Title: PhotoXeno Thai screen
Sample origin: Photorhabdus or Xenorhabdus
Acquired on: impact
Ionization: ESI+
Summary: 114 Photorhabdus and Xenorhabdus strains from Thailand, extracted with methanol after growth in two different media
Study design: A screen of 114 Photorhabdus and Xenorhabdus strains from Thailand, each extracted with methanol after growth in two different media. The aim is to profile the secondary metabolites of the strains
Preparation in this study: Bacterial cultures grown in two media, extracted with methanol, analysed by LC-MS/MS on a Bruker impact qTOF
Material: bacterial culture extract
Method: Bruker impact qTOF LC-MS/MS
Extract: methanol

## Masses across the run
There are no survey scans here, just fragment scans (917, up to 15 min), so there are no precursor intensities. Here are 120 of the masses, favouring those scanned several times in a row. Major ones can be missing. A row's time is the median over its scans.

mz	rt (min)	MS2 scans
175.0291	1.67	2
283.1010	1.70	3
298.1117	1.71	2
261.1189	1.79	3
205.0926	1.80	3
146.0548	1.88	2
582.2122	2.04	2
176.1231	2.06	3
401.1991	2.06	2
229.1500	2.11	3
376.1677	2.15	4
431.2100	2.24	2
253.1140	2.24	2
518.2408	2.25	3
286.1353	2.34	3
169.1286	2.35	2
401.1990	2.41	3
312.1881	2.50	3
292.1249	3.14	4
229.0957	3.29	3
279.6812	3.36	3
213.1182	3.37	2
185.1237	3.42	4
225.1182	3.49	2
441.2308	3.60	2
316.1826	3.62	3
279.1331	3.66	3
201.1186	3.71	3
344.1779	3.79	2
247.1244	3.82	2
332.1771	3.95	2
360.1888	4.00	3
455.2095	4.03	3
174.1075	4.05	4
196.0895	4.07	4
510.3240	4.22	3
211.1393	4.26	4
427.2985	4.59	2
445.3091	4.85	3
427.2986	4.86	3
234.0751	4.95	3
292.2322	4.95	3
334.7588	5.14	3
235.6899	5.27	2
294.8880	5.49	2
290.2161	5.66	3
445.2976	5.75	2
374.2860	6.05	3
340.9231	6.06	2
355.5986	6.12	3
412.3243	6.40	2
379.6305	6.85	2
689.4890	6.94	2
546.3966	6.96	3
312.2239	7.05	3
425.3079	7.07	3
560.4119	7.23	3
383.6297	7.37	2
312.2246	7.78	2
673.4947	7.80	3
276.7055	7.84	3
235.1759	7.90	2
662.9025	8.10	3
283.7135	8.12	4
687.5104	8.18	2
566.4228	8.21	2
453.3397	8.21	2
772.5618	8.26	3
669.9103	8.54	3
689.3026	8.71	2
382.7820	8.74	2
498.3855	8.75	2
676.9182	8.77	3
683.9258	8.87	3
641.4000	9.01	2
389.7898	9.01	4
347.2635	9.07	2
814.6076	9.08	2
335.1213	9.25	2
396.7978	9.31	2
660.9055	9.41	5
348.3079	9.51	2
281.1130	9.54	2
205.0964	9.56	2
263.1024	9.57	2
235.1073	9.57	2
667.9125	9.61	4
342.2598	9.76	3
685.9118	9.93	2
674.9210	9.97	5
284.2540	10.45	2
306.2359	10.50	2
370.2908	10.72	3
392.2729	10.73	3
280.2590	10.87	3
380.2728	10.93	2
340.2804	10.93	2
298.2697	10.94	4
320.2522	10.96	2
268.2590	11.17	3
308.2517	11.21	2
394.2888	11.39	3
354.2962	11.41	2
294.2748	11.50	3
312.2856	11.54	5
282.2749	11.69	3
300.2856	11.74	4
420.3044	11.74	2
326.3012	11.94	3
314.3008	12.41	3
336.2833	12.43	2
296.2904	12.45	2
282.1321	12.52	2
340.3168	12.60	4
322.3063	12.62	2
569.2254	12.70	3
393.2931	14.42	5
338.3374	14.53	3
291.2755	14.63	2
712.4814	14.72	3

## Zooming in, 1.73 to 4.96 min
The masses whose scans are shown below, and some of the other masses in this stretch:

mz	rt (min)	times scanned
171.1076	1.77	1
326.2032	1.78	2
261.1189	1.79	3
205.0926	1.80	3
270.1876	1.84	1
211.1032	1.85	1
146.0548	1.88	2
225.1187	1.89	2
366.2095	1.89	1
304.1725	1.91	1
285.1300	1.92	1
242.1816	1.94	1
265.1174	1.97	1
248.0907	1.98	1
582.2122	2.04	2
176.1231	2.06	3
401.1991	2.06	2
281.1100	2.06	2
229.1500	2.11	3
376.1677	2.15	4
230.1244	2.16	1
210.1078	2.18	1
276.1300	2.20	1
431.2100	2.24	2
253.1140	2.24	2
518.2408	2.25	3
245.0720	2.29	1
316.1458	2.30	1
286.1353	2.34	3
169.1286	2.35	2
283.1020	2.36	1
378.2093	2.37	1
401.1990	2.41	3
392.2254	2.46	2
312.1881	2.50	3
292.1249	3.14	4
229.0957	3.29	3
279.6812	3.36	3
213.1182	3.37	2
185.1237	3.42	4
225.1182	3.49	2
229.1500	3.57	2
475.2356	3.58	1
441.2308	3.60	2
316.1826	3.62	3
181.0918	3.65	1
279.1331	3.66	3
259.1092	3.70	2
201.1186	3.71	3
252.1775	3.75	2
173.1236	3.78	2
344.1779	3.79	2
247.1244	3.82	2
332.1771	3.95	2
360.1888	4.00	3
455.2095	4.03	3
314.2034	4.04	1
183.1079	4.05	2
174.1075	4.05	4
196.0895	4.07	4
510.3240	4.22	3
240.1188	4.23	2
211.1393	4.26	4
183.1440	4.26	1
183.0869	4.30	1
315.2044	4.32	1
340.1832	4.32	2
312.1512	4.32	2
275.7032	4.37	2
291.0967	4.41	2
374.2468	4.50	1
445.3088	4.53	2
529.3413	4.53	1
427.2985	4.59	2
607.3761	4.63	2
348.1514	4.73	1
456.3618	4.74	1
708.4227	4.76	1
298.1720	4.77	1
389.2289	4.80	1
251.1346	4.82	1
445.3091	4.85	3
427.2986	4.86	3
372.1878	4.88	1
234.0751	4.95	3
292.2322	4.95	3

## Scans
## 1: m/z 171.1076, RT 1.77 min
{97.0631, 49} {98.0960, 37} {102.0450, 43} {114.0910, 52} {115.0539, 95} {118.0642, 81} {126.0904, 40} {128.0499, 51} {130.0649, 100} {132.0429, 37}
By mass alone: 98.0960 C6H12N+. No formula scored well. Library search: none.

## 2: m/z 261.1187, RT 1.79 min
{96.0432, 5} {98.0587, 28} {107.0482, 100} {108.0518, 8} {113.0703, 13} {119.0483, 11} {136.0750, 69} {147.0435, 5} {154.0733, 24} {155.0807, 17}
[M+H]+ of C14H16N2O3; probably cyclo(tyrosyl-prolyl), O=C1NC(Cc2ccc(O)cc2)C(=O)N2CCCC12 or a near isomer. Estimated probability 0.87. Likely class: Carboxylic acids and derivatives.
Peak assignments: m/z 96.0432 C5H6NO+; m/z 98.0587 C5H8NO+; m/z 107.0482 C7H7O+; m/z 113.0703 C5H9N2O+; m/z 119.0483 C8H7O+; m/z 136.0750 C8H10NO+; m/z 147.0435 C9H7O2+; m/z 155.0807 C7H11N2O2+

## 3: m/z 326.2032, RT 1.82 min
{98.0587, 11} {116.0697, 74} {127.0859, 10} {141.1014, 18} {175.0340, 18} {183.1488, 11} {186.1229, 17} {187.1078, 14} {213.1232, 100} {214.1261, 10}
Tentatively Ile-Pro-Pro, CCC(C)C(N)C(=O)N1CCCC1C(=O)N1CCCC1C(=O)O or a related isomer (C16H27N3O4, [M+H]+). Estimated probability 0.52. Likely class: Polypeptides.
Peak assignments: m/z 98.0587 C5H8NO+; m/z 116.0697 C5H10NO2+; m/z 127.0859 C6H11N2O+; m/z 141.1014 C7H13N2O+; m/z 183.1488 C10H19N2O+; m/z 186.1229 C8H16N3O2+; m/z 187.1078 C8H15N2O3+; m/z 213.1232 C10H17N2O3+
Structure candidates for C16H27N3O4 [M+H]+, most likely first: 0.38 Ile-Pro-Pro, CCC(C)C(N)C(=O)N1CCCC1C(=O)N1CCCC1C(=O)O; 0.30 Leu-Pro-Pro, CC(C)CC(N)C(=O)N1CCCC1C(=O)N1CCCC1C(=O)O; 0.32 something else

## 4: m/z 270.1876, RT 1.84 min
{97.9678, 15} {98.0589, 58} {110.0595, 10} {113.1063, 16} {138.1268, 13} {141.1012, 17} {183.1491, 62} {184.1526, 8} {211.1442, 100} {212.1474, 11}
Tentatively cyclo(L-Leu-Arg), CC(C)CC1NC(=O)C(CCCNC(=N)N)NC1=O or a related isomer (C12H23N5O2, [M+H]+). Estimated probability 0.61. Likely class: Carboxylic acids and derivatives.
Peak assignments: m/z 98.0589 C5H8NO+; m/z 110.0595 C6H8NO+; m/z 113.1063 C6H13N2+; m/z 138.1268 C9H16N+; m/z 141.1012 C7H13N2O+; m/z 183.1491 C10H19N2O+ (C2H5N3O lost); m/z 211.1442 C11H19N2O2+ (CH5N3 lost)

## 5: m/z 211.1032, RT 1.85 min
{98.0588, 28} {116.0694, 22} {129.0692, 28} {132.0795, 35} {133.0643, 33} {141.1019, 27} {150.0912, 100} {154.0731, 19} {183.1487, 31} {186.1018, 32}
By mass alone: 116.0694 C5H10NO2+. No formula scored well. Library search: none.

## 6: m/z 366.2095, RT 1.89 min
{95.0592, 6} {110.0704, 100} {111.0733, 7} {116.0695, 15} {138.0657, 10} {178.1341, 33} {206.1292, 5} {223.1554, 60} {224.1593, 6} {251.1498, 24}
Ion C17H28N5O4+, likely [M+H]+ of C17H27N5O4; structure open. Estimated probability 1.00. Likely class: Carboxylic acids and derivatives.
Peak assignments: m/z 95.0592 C5H7N2+; m/z 110.0704 C5H8N3+; m/z 116.0695 C5H10NO2+; m/z 138.0657 C6H8N3O+; m/z 251.1498 C12H19N4O2+
Structure candidates for C17H27N5O4 [M+H]+, most likely first: 0.44 CC(C)CC(NC(=O)C(N)Cc1cnc[nH]1)C(=O)N1CCCC1C(=O)O; 0.16 CCC(C)C(NC(=O)C(N)Cc1cnc[nH]1)C(=O)N1CCCC1C(=O)O; 0.40 something else

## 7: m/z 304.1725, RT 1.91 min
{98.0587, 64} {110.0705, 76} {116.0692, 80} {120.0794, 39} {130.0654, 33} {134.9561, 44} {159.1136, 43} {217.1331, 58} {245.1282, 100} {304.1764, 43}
Tentatively N=C(N)NCCCC1NC(=O)C(Cc2ccccc2)NC1=O or a related isomer (C15H21N5O2, [M+H]+). A better scan would help confirm this. Estimated probability 0.56.
Peak assignments: m/z 98.0587 C5H8NO+; m/z 110.0705 C5H8N3+; m/z 116.0692 C5H10NO2+; m/z 120.0794 C8H10N+; m/z 130.0654 C9H8N+; m/z 159.1136 C7H15N2O2+; m/z 217.1331 C13H17N2O+ (C2H5N3O lost); m/z 245.1282 C14H17N2O2+ (CH5N3 lost); m/z 304.1764 C15H22N5O2+ precursor

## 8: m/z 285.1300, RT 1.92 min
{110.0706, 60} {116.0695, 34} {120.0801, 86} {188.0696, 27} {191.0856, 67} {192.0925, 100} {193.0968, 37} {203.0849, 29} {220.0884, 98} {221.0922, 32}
Probably not a sample metabolite as such: calcium adduct ion, CaC12H25N2OS+. Estimated probability 0.54.

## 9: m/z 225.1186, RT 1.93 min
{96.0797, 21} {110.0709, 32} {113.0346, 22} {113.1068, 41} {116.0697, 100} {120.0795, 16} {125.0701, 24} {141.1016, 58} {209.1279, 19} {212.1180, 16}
By mass alone: 116.0697 C5H10NO2+, 113.1068 C6H13N2+. No formula scored well. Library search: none.

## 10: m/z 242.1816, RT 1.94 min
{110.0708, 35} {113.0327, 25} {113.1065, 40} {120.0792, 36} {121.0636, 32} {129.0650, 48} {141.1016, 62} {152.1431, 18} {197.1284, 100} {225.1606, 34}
Ion formula probably C12H24N3O2+. Estimated probability 0.70.
Peak assignments: m/z 110.0708 C5H8N3+; m/z 113.0327 C4H5N2O2+; m/z 113.1065 C6H13N2+; m/z 120.0792 C8H10N+; m/z 121.0636 C8H9O+; m/z 129.0650 C5H9N2O2+; m/z 141.1016 C7H13N2O+; m/z 152.1431 C10H18N+ (C2H6N2O2 lost); m/z 197.1284 C10H17N2O2+ (C2H7N lost); m/z 225.1606 C12H21N2O2+ (NH3 lost)

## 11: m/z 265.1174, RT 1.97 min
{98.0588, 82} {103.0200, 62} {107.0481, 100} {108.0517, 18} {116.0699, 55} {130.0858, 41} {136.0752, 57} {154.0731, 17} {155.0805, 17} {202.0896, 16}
Ion C10H21N2O4S+, likely [M+H]+ of C10H20N2O4S; structure open. Estimated probability 0.86. Likely class: Carboxylic acids and derivatives.
Peak assignments: m/z 98.0588 C5H8NO+; m/z 103.0200 C4H7OS+; m/z 107.0481 C7H7O+; m/z 116.0699 C5H10NO2+; m/z 130.0858 C6H12NO2+; m/z 136.0752 C8H10NO+; m/z 155.0805 C7H11N2O2+; m/z 202.0896 C9H16NO2S+ (CH5NO2 lost)

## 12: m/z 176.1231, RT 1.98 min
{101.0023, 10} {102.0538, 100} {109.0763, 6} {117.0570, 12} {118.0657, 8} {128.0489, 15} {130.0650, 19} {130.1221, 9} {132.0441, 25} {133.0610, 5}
No formula scored well. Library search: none.

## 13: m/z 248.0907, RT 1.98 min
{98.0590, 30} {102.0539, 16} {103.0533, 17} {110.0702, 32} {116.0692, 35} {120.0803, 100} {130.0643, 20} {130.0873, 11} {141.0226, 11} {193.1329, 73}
Comes out with scan 11, and together they fit one molecule, C10H20N2O4S, as [M+H]+ there and [M+H-NH3]+ here. From this scan alone: By mass alone: 130.0873 C6H12NO2+, 116.0692 C5H10NO2+, 102.0539 C4H8NO2+. No formula scored well. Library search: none.

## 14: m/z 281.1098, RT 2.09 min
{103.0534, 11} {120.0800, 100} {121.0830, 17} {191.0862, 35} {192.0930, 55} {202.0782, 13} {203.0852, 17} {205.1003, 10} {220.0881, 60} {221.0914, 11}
Ion formula probably C13H17N2O5+. A better scan would help confirm this. Some main peaks are unassigned, so the spectrum may be mixed.

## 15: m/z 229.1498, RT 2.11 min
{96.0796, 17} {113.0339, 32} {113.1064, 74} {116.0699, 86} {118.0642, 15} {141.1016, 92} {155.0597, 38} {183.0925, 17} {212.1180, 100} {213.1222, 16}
By mass alone: 113.1064 C6H13N2+. No formula scored well. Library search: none.

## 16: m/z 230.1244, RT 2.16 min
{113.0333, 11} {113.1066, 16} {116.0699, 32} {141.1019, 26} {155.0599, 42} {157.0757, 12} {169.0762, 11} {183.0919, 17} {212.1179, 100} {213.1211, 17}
By mass alone: 113.1066 C6H13N2+. No formula scored well. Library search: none.

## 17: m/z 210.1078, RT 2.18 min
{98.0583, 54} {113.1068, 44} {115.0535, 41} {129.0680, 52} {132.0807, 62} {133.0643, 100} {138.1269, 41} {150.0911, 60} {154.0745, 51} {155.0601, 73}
No formula scored well. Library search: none.

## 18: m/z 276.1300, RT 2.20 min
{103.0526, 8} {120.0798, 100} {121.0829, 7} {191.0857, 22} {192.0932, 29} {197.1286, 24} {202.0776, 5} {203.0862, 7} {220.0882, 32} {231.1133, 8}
Ion formula probably C14H18N3O3+. A better scan would help confirm this.

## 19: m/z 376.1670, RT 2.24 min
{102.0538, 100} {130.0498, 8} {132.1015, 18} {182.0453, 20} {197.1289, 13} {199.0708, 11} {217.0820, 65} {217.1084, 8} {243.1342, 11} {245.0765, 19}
Ion C15H26N3O8+, likely [M+H]+ of C15H25N3O8; structure open. Estimated probability 0.97. Likely class: Polypeptides.
Peak assignments: m/z 102.0538 C4H8NO2+; m/z 130.0498 C5H8NO3+; m/z 132.1015 C6H14NO2+; m/z 182.0453 C8H8NO4+; m/z 197.1289 C10H17N2O2+; m/z 199.0708 C8H11N2O4+; m/z 217.0820 C8H13N2O5+; m/z 243.1342 C11H19N2O4+
Structure candidates for C15H25N3O8 [M+H]+, most likely first: 0.07 Asp-Glu-Ile, CCC(C)C(NC(=O)C(CCC(=O)O)NC(=O)C(N)CC(=O)O)C(=O)O; 0.06 Asp-Glu-Leu, CC(C)CC(NC(=O)C(CCC(=O)O)NC(=O)C(N)CC(=O)O)C(=O)O; 0.87 something else

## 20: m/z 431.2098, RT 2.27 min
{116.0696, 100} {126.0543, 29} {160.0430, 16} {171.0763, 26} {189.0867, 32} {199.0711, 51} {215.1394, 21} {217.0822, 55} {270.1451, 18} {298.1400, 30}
Ion C18H31N4O8+, likely [M+H]+ of C18H30N4O8; structure open. Estimated probability 0.85.
Peak assignments: m/z 116.0696 C5H10NO2+; m/z 126.0543 C6H8NO2+; m/z 171.0763 C7H11N2O3+; m/z 189.0867 C7H13N2O4+; m/z 199.0711 C8H11N2O4+; m/z 298.1400 C13H20N3O5+

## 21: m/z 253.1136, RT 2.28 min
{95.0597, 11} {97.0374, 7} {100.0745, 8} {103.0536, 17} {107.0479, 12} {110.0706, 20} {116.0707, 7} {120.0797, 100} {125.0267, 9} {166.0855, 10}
Tentatively Ser-phe, NC(CO)C(=O)NC(Cc1ccccc1)C(=O)O or a related isomer (C12H16N2O4, [M+H]+). Estimated probability 0.62. Likely class: Carboxylic acids and derivatives. A better scan would help confirm this.
Peak assignments: m/z 95.0597 C5H7N2+; m/z 97.0374 C4H5N2O+; m/z 100.0745 C5H10NO+; m/z 103.0536 C8H7+; m/z 107.0479 C7H7O+; m/z 116.0707 C5H10NO2+; m/z 120.0797 C8H10N+; m/z 166.0855 C9H12NO2+ (C3H5NO2 lost)

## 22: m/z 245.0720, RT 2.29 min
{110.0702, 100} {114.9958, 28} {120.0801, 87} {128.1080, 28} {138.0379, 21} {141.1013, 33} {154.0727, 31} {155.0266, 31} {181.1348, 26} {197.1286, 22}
Candidate ion formulas, none certain: C13H13N2OS+, score 0.61. If right, neutral C13H12N2OS, [M+H]+. Under C13H13N2OS+: peaks explained: 155.0266 C6H7N2OS+, 138.0379 C7H8NS+, 120.0801 C8H10N+, 114.9958 C3H3N2OS+. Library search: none.

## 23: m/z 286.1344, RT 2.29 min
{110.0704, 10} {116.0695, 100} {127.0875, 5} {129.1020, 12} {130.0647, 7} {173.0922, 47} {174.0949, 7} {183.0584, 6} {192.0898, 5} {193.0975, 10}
By mass alone: 127.0875 C6H11N2O+, 116.0695 C5H10NO2+. No formula scored well. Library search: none.

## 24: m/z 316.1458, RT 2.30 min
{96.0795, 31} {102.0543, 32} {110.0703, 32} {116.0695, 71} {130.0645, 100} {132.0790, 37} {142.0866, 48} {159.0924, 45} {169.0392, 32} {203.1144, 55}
Candidate ion formulas, none certain: C17H19FN3O2+, score 0.79. If right, neutral C17H18FN3O2, [M+H]+. Under C17H19FN3O2+: peaks explained: 203.1144 C12H15N2O+, 142.0866 C7H12NO2+, 132.0790 C9H10N+, 116.0695 C5H10NO2+, 102.0543 C4H8NO2+, 96.0795 C6H10N+. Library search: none.

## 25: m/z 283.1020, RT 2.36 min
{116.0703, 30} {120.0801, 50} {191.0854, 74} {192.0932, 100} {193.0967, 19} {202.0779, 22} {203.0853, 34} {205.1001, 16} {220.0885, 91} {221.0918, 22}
Probably not a sample metabolite as such: calcium adduct ion, CaC13H23O2S+. Estimated probability 0.59.

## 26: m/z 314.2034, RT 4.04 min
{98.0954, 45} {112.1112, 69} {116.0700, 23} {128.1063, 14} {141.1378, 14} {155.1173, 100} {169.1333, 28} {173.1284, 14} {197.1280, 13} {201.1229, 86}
Ion formula C15H28N3O4+; adduct and structure open. Estimated probability 0.99. Likely class: Carboxylic acids and derivatives.
Peak assignments: m/z 98.0954 C6H12N+; m/z 112.1112 C7H14N+; m/z 116.0700 C5H10NO2+; m/z 128.1063 C7H14NO+; m/z 141.1378 C8H17N2+; m/z 155.1173 C8H15N2O+; m/z 169.1333 C9H17N2O+; m/z 173.1284 C8H17N2O2+; m/z 197.1280 C10H17N2O2+; m/z 201.1229 C9H17N2O3+

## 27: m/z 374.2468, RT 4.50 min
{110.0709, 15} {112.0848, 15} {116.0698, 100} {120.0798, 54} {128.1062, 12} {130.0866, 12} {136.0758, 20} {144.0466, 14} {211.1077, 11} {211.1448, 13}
By mass alone: 116.0698 C5H10NO2+. Candidate ion formulas, none certain: C18H36N3O3S+, score 0.09. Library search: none.

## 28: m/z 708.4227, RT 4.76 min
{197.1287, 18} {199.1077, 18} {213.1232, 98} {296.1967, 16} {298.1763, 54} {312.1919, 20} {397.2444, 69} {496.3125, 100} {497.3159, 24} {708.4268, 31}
[M+H]+ of C34H57N7O9; probably CC(C)C(NC(=O)C(NC(=O)C1CCCN1C(=O)C(N)C(C)O)C(C)C)C(=O)NC(C(=O)N1CCCC1C(=O)N1CCCC1C(=O)O)C(C)C or a near isomer. Estimated probability 0.78. Likely class: Polypeptides.
Peak assignments: m/z 197.1287 C10H17N2O2+; m/z 199.1077 C9H15N2O3+; m/z 213.1232 C10H17N2O3+; m/z 708.4268 C34H58N7O9+ precursor

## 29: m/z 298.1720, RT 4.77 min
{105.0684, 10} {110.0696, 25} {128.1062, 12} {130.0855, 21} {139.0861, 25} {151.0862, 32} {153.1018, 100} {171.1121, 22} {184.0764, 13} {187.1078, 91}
Candidate ion formulas, none certain: C14H24N3O4+, score 0.84. If right, neutral C14H23N3O4, [M+H]+. Under C14H24N3O4+: peaks explained: 187.1078 C8H15N2O3+, 184.0764 C12H10NO+, 171.1121 C8H15N2O2+, 153.1018 C8H13N2O+, 151.0862 C8H11N2O+, 139.0861 C7H11N2O+, 130.0855 C6H12NO2+, 128.1062 C7H14NO+, 110.0696 C5H8N3+, 105.0684 C8H9+. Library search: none.

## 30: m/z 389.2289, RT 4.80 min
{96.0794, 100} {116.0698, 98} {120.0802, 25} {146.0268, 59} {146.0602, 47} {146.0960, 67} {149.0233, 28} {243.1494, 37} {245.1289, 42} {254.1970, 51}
By mass alone: 116.0698 C5H10NO2+. No formula scored well. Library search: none.

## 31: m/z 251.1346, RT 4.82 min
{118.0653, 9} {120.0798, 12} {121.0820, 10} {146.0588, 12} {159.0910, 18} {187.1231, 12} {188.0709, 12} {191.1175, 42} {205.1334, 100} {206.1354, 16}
Candidate ion formulas, none certain: C13H19N2O3+, score 0.11. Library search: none.

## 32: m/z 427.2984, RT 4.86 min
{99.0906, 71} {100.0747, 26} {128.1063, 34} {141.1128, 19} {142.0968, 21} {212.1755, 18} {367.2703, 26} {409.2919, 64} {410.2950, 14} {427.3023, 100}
[M+H]+ of C20H38N6O4; probably leupeptin, CC(=O)NC(CC(C)C)C(=O)NC(CC(C)C)C(=O)NC(C=O)CCCNC(=N)N or a near isomer. Estimated probability 0.79. Likely class: Carboxylic acids and derivatives.
Peak assignments: m/z 99.0906 C5H11N2+; m/z 100.0747 C5H10NO+; m/z 128.1063 C7H14NO+; m/z 141.1128 C6H13N4+; m/z 142.0968 C6H12N3O+; m/z 212.1755 C11H22N3O+; m/z 367.2703 C19H35N4O3+ (CH4N2O lost); m/z 409.2919 C20H37N6O3+ (H2O lost); m/z 427.3023 C20H39N6O4+ precursor
Structure candidates for C20H38N6O4 [M+H]+, most likely first: 0.24 leupeptin, CC(=O)NC(CC(C)C)C(=O)NC(CC(C)C)C(=O)NC(C=O)CCCNC(=N)N; 0.03 Acetyl-leucyl-isoleucyl-argininal, CCC(C)C(NC(=O)C(CC(C)C)NC(C)=O)C(=O)NC(C=O)CCCNC(=N)N; 0.73 something else

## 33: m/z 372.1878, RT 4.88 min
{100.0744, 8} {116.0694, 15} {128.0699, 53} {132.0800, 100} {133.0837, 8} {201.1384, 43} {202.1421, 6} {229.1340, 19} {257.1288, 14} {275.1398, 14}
Ion formula probably C20H26N3O4+. Estimated probability 0.65.
Peak assignments: m/z 100.0744 C5H10NO+; m/z 116.0694 C5H10NO2+; m/z 128.0699 C6H10NO2+; m/z 132.0800 C9H10N+; m/z 201.1384 C13H17N2+; m/z 229.1340 C14H17N2O+; m/z 257.1288 C15H17N2O2+

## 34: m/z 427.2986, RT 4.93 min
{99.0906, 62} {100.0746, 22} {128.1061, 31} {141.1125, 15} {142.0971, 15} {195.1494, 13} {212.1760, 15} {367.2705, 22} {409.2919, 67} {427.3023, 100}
[M+H]+ of C20H38N6O4; probably leupeptin, CC(=O)NC(CC(C)C)C(=O)NC(CC(C)C)C(=O)NC(C=O)CCCNC(=N)N or a near isomer. Estimated probability 0.79. Likely class: Carboxylic acids and derivatives.
Peak assignments: m/z 99.0906 C5H11N2+; m/z 100.0746 C5H10NO+; m/z 128.1061 C7H14NO+; m/z 141.1125 C6H13N4+; m/z 142.0971 C6H12N3O+; m/z 195.1494 C11H19N2O+; m/z 367.2705 C19H35N4O3+ (CH4N2O lost); m/z 409.2919 C20H37N6O3+ (H2O lost); m/z 427.3023 C20H39N6O4+ precursor
Structure candidates for C20H38N6O4 [M+H]+, most likely first: 0.24 leupeptin, CC(=O)NC(CC(C)C)C(=O)NC(CC(C)C)C(=O)NC(C=O)CCCNC(=N)N; 0.03 Acetyl-leucyl-isoleucyl-argininal, CCC(C)C(NC(=O)C(CC(C)C)NC(C)=O)C(=O)NC(C=O)CCCNC(=N)N; 0.73 something else

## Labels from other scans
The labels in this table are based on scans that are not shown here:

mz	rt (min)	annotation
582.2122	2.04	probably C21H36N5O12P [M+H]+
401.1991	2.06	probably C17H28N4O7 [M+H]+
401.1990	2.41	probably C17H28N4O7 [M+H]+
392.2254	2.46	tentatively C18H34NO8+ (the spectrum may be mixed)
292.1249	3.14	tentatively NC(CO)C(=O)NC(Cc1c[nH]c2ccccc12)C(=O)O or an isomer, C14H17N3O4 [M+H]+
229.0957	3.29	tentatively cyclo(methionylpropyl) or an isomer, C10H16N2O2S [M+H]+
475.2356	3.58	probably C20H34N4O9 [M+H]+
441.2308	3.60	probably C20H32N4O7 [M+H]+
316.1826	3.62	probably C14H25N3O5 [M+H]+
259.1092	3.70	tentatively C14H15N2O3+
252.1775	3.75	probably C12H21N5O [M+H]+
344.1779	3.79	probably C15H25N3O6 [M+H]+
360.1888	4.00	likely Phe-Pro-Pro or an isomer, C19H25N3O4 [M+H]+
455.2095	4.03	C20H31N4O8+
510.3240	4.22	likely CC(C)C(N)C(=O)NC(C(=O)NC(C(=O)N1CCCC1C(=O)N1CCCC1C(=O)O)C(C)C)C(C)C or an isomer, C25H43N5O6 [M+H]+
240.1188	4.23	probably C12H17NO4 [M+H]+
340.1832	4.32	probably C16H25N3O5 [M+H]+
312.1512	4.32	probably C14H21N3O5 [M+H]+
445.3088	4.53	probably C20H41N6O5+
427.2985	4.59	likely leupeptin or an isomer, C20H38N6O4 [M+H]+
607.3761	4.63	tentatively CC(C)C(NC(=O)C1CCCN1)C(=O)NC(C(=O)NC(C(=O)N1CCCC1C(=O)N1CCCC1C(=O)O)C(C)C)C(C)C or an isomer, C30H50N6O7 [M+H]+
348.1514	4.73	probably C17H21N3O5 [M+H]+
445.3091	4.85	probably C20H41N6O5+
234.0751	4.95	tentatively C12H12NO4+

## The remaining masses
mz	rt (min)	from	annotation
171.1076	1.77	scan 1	unassigned
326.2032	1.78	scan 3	tentatively Ile-Pro-Pro or an isomer, C16H27N3O4 [M+H]+
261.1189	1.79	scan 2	likely cyclo(tyrosyl-prolyl) or an isomer, C14H16N2O3 [M+H]+
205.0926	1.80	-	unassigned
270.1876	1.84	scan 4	tentatively cyclo(L-Leu-Arg) or an isomer, C12H23N5O2 [M+H]+
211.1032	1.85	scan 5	unassigned
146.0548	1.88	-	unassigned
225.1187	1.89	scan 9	unassigned
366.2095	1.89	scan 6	probably C17H27N5O4 [M+H]+
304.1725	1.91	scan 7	tentatively N=C(N)NCCCC1NC(=O)C(Cc2ccccc2)NC1=O or an isomer, C15H21N5O2 [M+H]+
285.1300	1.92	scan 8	probably a calcium adduct ion
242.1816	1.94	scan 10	tentatively C12H24N3O2+
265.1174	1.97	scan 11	probably C10H20N2O4S [M+H]+
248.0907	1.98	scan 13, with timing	probably [M+H-NH3]+ of the molecule that gives 265.1174 (C10H20N2O4S)
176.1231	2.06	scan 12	unassigned
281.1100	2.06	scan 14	tentatively C13H17N2O5+ (the spectrum may be mixed)
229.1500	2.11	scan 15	unassigned
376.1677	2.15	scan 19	probably C15H25N3O8 [M+H]+
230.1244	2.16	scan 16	unassigned
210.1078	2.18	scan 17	unassigned
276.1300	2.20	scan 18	tentatively C14H18N3O3+
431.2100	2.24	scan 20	probably C18H30N4O8 [M+H]+
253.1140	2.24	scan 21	tentatively Ser-phe or an isomer, C12H16N2O4 [M+H]+
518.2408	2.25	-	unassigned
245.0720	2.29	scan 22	unassigned
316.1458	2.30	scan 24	unassigned
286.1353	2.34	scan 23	unassigned
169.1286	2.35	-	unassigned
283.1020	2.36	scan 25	probably a calcium adduct ion
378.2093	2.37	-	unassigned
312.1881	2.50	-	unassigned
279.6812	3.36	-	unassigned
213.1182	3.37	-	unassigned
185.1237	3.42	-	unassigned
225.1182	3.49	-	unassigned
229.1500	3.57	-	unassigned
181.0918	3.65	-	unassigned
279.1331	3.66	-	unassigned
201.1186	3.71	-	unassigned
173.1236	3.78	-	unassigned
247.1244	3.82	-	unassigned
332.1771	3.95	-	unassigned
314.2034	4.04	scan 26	C15H28N3O4+
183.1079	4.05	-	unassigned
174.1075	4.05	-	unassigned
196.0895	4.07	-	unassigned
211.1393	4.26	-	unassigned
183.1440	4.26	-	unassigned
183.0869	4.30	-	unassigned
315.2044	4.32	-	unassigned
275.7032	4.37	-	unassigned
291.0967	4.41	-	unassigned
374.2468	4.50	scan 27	unassigned
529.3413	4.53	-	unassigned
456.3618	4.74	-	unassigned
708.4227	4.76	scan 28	likely CC(C)C(NC(=O)C(NC(=O)C1CCCN1C(=O)C(N)C(C)O)C(C)C)C(=O)NC(C(=O)N1CCCC1C(=O)N1CCCC1C(=O)O)C(C)C or an isomer, C34H57N7O9 [M+H]+
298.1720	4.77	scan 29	unassigned
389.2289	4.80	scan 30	unassigned
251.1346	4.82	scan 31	unassigned
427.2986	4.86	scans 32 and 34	likely leupeptin or an isomer, C20H38N6O4 [M+H]+
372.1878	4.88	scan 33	tentatively C20H26N3O4+
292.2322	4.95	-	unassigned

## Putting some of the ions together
- At 1.97 min, 2 masses probably come from one molecule, C10H20N2O4S: 265.1174 [M+H]+ and 248.0907 [M+H-NH3]+.